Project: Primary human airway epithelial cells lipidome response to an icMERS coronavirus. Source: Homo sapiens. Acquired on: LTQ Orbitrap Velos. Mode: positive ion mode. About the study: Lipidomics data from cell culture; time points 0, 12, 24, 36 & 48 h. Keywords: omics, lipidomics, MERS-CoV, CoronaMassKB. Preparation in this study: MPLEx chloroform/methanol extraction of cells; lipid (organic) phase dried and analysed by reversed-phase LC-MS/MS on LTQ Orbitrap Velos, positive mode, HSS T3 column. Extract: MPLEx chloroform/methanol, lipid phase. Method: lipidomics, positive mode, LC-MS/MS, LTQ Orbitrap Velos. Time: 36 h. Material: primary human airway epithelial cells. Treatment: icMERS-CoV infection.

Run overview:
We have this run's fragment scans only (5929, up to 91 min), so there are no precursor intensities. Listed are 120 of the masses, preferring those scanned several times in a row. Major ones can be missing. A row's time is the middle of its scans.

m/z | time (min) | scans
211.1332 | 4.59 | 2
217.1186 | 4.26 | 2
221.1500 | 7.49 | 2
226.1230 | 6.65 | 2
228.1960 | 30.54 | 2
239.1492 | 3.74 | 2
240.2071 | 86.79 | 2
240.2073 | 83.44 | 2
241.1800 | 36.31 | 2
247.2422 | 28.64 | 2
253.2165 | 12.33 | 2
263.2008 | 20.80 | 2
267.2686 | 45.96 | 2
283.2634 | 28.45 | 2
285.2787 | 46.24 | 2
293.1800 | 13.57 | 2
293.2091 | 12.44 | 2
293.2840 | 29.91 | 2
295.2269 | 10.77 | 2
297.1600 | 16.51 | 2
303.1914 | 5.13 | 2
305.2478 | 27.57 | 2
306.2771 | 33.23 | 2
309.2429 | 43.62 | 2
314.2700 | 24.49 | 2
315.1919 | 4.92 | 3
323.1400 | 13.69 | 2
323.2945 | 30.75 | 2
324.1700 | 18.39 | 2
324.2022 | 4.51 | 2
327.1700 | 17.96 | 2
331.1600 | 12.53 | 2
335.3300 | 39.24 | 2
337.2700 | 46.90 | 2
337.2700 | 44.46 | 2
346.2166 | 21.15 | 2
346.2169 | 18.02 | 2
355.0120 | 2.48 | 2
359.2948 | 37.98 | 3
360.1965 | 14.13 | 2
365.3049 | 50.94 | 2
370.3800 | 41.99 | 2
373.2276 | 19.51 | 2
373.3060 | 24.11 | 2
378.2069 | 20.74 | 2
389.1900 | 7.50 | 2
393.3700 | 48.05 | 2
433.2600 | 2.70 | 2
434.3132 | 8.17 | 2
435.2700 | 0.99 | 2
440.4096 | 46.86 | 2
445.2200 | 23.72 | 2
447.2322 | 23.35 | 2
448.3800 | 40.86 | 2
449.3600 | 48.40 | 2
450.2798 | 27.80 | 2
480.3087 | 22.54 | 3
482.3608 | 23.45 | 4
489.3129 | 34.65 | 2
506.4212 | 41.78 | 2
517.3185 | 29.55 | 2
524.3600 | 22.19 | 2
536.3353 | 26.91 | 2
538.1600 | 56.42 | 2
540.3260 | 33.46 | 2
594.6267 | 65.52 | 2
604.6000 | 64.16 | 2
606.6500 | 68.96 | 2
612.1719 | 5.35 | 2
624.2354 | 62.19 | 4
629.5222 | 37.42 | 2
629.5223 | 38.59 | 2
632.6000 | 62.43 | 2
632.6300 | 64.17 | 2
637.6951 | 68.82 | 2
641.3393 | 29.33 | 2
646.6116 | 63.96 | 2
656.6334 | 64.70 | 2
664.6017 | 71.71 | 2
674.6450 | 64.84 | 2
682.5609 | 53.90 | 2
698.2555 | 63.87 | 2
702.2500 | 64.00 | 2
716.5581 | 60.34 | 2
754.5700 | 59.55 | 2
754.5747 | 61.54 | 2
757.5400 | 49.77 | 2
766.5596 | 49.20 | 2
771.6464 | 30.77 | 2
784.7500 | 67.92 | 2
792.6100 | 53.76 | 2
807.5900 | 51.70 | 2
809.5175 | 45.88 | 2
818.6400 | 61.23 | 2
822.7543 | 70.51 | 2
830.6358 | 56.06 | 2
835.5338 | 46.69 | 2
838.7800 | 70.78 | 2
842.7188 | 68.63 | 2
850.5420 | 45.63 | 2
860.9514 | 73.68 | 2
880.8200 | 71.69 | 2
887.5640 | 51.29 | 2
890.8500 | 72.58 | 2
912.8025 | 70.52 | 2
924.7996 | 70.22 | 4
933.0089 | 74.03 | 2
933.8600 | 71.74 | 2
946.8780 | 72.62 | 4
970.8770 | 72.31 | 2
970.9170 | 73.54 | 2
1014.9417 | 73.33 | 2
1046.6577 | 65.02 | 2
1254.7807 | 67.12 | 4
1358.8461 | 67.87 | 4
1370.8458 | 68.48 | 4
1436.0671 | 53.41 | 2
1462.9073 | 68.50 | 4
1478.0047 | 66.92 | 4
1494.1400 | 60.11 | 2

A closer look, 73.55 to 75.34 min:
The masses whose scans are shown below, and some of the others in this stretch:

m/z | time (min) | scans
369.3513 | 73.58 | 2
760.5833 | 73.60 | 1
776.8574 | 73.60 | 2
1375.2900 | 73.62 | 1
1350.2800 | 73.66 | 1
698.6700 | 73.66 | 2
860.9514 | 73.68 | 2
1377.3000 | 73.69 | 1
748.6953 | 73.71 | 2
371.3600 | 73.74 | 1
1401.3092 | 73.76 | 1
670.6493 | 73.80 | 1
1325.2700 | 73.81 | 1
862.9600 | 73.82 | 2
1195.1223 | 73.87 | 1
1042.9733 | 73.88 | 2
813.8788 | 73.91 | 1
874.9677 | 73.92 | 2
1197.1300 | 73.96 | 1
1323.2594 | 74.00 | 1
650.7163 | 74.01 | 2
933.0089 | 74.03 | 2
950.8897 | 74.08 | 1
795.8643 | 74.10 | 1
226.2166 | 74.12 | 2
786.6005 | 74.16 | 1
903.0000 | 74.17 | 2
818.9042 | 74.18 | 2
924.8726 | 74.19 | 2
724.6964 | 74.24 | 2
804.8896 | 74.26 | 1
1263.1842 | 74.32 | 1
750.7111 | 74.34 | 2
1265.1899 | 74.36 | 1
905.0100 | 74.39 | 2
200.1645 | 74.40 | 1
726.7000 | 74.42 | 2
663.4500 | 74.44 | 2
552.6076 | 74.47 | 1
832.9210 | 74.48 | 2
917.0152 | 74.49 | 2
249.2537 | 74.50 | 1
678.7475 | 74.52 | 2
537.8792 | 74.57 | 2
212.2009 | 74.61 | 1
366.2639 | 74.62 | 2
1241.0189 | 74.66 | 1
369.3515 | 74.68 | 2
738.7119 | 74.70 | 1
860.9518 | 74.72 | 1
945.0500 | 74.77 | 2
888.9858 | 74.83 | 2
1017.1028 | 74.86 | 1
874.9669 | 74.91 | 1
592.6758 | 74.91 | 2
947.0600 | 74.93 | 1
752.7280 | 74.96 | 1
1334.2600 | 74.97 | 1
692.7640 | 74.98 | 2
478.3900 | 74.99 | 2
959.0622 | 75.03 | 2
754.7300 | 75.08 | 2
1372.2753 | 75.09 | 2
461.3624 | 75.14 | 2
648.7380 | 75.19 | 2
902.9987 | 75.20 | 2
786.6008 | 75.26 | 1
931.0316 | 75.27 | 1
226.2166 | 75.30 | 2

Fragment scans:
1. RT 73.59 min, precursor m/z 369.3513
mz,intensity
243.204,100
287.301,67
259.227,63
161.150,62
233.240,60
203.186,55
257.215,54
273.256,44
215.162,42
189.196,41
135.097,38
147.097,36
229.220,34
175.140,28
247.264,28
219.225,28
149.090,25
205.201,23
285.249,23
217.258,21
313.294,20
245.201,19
Ion formula C27H45+; adduct and structure open. A better scan would help confirm this. Some main peaks are unassigned, so the spectrum may be mixed.

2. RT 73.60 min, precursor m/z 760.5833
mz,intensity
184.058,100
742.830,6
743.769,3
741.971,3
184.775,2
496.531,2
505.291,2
Tentative composition C42H83NO8P+. A better scan would help confirm this.

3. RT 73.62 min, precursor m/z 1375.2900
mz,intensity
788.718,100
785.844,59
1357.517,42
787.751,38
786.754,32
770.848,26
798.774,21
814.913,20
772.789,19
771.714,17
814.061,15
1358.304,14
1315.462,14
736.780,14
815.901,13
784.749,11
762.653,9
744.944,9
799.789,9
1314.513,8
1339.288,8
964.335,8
Tentative composition C94H168NO4+. Another ion of the same compound would help confirm this. Some main peaks are unassigned, so the spectrum may be mixed.

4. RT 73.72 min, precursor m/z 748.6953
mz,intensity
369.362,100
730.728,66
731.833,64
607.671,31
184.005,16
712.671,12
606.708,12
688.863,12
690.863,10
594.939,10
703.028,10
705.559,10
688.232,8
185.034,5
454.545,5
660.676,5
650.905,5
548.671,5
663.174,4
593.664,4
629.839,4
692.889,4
Tentative composition C51H90NO2+. A better scan would help confirm this.

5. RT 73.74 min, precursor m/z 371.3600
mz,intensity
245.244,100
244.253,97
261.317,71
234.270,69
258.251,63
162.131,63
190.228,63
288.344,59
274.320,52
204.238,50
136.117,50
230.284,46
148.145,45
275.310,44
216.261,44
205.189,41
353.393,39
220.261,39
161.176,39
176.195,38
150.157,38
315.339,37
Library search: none. No confident formula. By mass alone: 161.176 C7H21N4+, 148.145 C6H18N3O+.

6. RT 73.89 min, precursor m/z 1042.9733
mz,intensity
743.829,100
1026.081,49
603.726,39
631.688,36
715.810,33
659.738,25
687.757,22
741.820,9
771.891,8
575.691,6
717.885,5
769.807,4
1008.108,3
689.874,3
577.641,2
Tentative composition C67H128NO6+.

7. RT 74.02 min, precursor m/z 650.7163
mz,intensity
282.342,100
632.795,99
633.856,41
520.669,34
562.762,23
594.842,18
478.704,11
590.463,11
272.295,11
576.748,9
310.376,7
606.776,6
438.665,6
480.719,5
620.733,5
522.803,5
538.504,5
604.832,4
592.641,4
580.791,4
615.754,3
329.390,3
Likely inorganic or metal-containing ion. Estimated probability 0.65.

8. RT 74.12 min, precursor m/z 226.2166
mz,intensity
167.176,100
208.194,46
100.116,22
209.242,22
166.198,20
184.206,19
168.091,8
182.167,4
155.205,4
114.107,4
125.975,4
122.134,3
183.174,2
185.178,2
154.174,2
Tentative composition C14H28NO+. A better scan would help confirm this. Some main peaks are unassigned, so the spectrum may be mixed.

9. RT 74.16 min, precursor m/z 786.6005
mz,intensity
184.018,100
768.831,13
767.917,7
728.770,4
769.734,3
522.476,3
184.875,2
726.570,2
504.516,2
Tentative composition C44H85NO8P+. A better scan would help confirm this. Some main peaks are unassigned, so the spectrum may be mixed.

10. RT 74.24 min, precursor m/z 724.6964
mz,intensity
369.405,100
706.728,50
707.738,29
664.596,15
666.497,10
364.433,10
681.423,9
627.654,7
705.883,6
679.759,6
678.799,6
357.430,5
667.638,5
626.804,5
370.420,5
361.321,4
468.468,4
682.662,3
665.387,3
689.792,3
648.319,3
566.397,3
Tentative composition C49H90NO2+. A better scan would help confirm this. Some main peaks are unassigned, so the spectrum may be mixed.

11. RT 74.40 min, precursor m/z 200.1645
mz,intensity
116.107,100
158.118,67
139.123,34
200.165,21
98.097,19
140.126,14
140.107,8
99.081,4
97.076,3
C11H22NO2+; most likely C11H21NO2 as [M+H]+. No structure assigned. Estimated probability 0.74.
Annotated peaks:
- 98.097 C6H12N+
- 116.107 C6H14NO+ (C5H8O lost)
- 140.107 C8H14NO+ (C3H8O lost)
- 158.118 C8H16NO2+ (C3H6 lost)
- 200.165 C11H22NO2+ precursor

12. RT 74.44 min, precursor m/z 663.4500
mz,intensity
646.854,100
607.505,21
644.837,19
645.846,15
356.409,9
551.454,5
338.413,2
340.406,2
Ion formula C42H64O4P+; adduct and structure open. A better scan would help confirm this.

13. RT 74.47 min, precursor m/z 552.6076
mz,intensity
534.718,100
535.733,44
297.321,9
Tentative composition C37H78NO+.

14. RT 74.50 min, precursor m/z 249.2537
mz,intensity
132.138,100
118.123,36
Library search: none. No confident formula. By mass alone: 132.138 C7H18NO+, 118.123 C6H16NO+.

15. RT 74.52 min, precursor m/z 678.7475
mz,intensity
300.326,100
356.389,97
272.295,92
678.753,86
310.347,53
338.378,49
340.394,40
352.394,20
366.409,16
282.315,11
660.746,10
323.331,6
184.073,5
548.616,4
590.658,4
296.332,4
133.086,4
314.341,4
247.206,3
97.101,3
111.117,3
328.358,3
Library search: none. Tentative formulas, best first: C46H96NO+ 0.46.

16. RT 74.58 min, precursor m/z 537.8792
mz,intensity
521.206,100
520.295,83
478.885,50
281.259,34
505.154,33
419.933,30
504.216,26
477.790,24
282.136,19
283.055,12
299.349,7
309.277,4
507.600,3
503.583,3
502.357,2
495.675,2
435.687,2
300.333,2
Likely inorganic or metal-containing ion. A better scan would help confirm this. Estimated probability 0.78.

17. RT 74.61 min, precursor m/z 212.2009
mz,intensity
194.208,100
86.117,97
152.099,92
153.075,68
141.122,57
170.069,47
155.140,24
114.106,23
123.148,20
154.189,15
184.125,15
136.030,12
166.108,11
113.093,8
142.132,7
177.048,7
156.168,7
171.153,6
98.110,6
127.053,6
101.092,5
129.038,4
Tentative composition C13H26NO+. Some main peaks are unassigned, so the spectrum may be mixed.

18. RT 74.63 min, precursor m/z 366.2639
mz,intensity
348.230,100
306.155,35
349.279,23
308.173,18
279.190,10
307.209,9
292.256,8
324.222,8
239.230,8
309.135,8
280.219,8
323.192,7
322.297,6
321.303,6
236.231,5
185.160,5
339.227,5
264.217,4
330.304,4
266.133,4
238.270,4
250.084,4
Tentative composition C21H36NO4+. Estimated probability 0.86.
Annotated peaks:
- 264.217 C13H30NO4+
- 348.230 C21H32O4+•

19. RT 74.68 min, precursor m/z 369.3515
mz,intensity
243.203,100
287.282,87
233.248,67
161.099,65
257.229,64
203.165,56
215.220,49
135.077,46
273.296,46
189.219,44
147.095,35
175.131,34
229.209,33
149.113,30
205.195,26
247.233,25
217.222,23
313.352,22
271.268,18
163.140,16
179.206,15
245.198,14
Ion formula C27H45+; adduct and structure open. A better scan would help confirm this. Some main peaks are unassigned, so the spectrum may be mixed.

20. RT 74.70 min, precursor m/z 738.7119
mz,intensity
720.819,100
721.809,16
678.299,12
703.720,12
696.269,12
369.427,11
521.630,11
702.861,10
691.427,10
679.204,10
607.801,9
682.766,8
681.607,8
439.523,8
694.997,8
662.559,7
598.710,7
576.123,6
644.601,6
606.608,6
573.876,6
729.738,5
Tentative composition C50H92NO2+.

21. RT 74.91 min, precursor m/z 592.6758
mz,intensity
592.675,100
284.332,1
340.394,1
Ion formula C41H86N+; adduct and structure open. A better scan would help confirm this. Estimated probability 0.92.
Annotated peaks:
- 284.332 C19H42N+
- 340.394 C23H50N+
- 592.675 C41H86N+ precursor
Ranked candidates:
- butyl-methyl-dioctadecylazanium, CCCCCCCCCCCCCCCCCC[N+](C)(CCCC)CCCCCCCCCCCCCCCCCC as [M]+ 0.12
- N-methyl-N-octadecyldocosan-1-amine, CCCCCCCCCCCCCCCCCCCCCCN(C)CCCCCCCCCCCCCCCCCC as [M+H]+ 0.05
- N-methyl-N-octadecyl-4-octyltetradecan-1-amine, CCCCCCCCCCCCCCCCCCN(C)CCCC(CCCCCCCC)CCCCCCCCCC as [M+H]+ 0.04
- none of these 0.79

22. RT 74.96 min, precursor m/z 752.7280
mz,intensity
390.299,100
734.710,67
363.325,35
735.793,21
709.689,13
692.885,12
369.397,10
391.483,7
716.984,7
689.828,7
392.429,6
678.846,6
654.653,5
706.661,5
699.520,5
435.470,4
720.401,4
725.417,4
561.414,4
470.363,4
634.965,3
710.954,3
Tentative composition C51H94NO2+.

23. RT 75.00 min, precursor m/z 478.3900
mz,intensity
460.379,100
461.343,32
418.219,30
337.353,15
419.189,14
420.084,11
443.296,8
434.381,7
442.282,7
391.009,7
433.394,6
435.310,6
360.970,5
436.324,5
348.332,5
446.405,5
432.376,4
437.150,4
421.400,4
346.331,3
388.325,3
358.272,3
Tentative composition C29H52NO4+.

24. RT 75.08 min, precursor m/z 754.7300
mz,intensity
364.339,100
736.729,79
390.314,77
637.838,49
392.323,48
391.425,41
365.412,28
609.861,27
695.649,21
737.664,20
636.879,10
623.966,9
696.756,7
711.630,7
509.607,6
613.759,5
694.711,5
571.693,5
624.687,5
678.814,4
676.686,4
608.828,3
Tentative composition C47H96NO5+.

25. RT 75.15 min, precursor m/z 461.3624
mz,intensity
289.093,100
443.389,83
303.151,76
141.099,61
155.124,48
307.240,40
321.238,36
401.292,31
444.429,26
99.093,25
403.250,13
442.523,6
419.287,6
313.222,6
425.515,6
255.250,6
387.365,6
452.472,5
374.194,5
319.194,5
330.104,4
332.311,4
Ion formula C29H49O4+; adduct and structure open. A better scan would help confirm this. Some main peaks are unassigned, so the spectrum may be mixed.

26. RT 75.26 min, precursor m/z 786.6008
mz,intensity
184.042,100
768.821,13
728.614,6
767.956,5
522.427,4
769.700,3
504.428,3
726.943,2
Tentative composition C44H85NO8P+. A better scan would help confirm this. Some main peaks are unassigned, so the spectrum may be mixed.

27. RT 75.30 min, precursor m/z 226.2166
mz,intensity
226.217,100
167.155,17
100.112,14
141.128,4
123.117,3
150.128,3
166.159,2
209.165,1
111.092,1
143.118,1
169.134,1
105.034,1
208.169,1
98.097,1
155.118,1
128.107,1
Tentative composition C14H28NO+. The call may need more than this one scan. Estimated probability 0.84.
Annotated peaks:
- 98.097 C6H12N+
- 100.112 C6H14N+
- 123.117 C9H15+
- 141.128 C9H17O+ (C5H11N lost)
- 166.159 C11H20N+ (C3H8O lost)
- 226.217 C14H28NO+ precursor

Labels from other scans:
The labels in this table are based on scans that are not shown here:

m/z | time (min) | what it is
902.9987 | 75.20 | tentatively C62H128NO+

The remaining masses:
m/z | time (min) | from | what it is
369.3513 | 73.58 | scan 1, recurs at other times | probably C27H45+ (the spectrum may be mixed) (perhaps background, or a peak's tail)
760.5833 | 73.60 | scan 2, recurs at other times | tentatively C42H83NO8P+ (perhaps background, or a peak's tail)
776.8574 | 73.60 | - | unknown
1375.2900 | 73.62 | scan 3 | tentatively C94H168NO4+ (the spectrum may be mixed)
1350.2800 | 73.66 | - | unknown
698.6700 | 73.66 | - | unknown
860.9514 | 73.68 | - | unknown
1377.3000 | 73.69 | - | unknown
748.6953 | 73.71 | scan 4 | tentatively C51H90NO2+
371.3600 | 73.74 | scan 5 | unknown
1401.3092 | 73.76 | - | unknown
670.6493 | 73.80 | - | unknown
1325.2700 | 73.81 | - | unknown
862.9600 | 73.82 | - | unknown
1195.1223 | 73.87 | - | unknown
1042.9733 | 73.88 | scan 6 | tentatively C67H128NO6+
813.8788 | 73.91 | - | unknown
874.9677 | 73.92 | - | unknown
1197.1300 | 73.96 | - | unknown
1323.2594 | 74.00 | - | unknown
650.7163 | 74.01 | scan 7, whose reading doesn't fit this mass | unknown
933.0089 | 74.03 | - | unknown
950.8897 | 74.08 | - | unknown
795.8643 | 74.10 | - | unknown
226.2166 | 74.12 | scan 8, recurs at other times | tentatively C14H28NO+ (the spectrum may be mixed) (perhaps background, or a peak's tail)
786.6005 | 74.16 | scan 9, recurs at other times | tentatively C44H85NO8P+ (the spectrum may be mixed) (perhaps background, or a peak's tail)
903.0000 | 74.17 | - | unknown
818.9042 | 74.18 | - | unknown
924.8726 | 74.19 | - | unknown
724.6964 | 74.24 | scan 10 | tentatively C49H90NO2+ (the spectrum may be mixed)
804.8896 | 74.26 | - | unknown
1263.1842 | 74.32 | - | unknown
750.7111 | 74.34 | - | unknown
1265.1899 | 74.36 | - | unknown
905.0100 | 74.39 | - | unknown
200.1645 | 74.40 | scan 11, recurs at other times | probably C11H21NO2 [M+H]+ (perhaps background, or a peak's tail)
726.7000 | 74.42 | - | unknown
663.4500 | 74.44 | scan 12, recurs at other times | probably C42H64O4P+ (perhaps background, or a peak's tail)
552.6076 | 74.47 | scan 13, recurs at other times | tentatively C37H78NO+ (perhaps background, or a peak's tail)
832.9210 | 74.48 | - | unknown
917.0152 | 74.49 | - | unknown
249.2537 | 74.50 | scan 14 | unknown
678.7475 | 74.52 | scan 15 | unknown
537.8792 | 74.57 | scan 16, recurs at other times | probably an inorganic or metal-containing ion (perhaps background, or a peak's tail)
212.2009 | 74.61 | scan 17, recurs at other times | tentatively C13H26NO+ (the spectrum may be mixed) (perhaps background, or a peak's tail)
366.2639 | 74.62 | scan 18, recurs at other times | tentatively C21H36NO4+ (perhaps background, or a peak's tail)
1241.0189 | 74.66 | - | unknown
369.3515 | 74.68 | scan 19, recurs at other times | probably C27H45+ (the spectrum may be mixed) (perhaps background, or a peak's tail)
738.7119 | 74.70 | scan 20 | tentatively C50H92NO2+
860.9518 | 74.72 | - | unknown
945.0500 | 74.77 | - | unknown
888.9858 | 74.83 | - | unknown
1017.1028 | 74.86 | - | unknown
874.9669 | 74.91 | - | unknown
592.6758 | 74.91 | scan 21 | probably C41H86N+
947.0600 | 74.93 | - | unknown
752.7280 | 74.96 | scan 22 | tentatively C51H94NO2+
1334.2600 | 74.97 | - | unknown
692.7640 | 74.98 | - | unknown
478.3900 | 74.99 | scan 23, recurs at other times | tentatively C29H52NO4+ (perhaps background, or a peak's tail)
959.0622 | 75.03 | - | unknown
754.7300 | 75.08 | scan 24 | tentatively C47H96NO5+
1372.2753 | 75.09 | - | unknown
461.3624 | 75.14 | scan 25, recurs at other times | probably C29H49O4+ (the spectrum may be mixed) (perhaps background, or a peak's tail)
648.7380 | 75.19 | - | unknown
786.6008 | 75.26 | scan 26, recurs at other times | tentatively C44H85NO8P+ (the spectrum may be mixed) (perhaps background, or a peak's tail)
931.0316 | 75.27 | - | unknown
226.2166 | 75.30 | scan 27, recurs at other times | tentatively C14H28NO+ (perhaps background, or a peak's tail)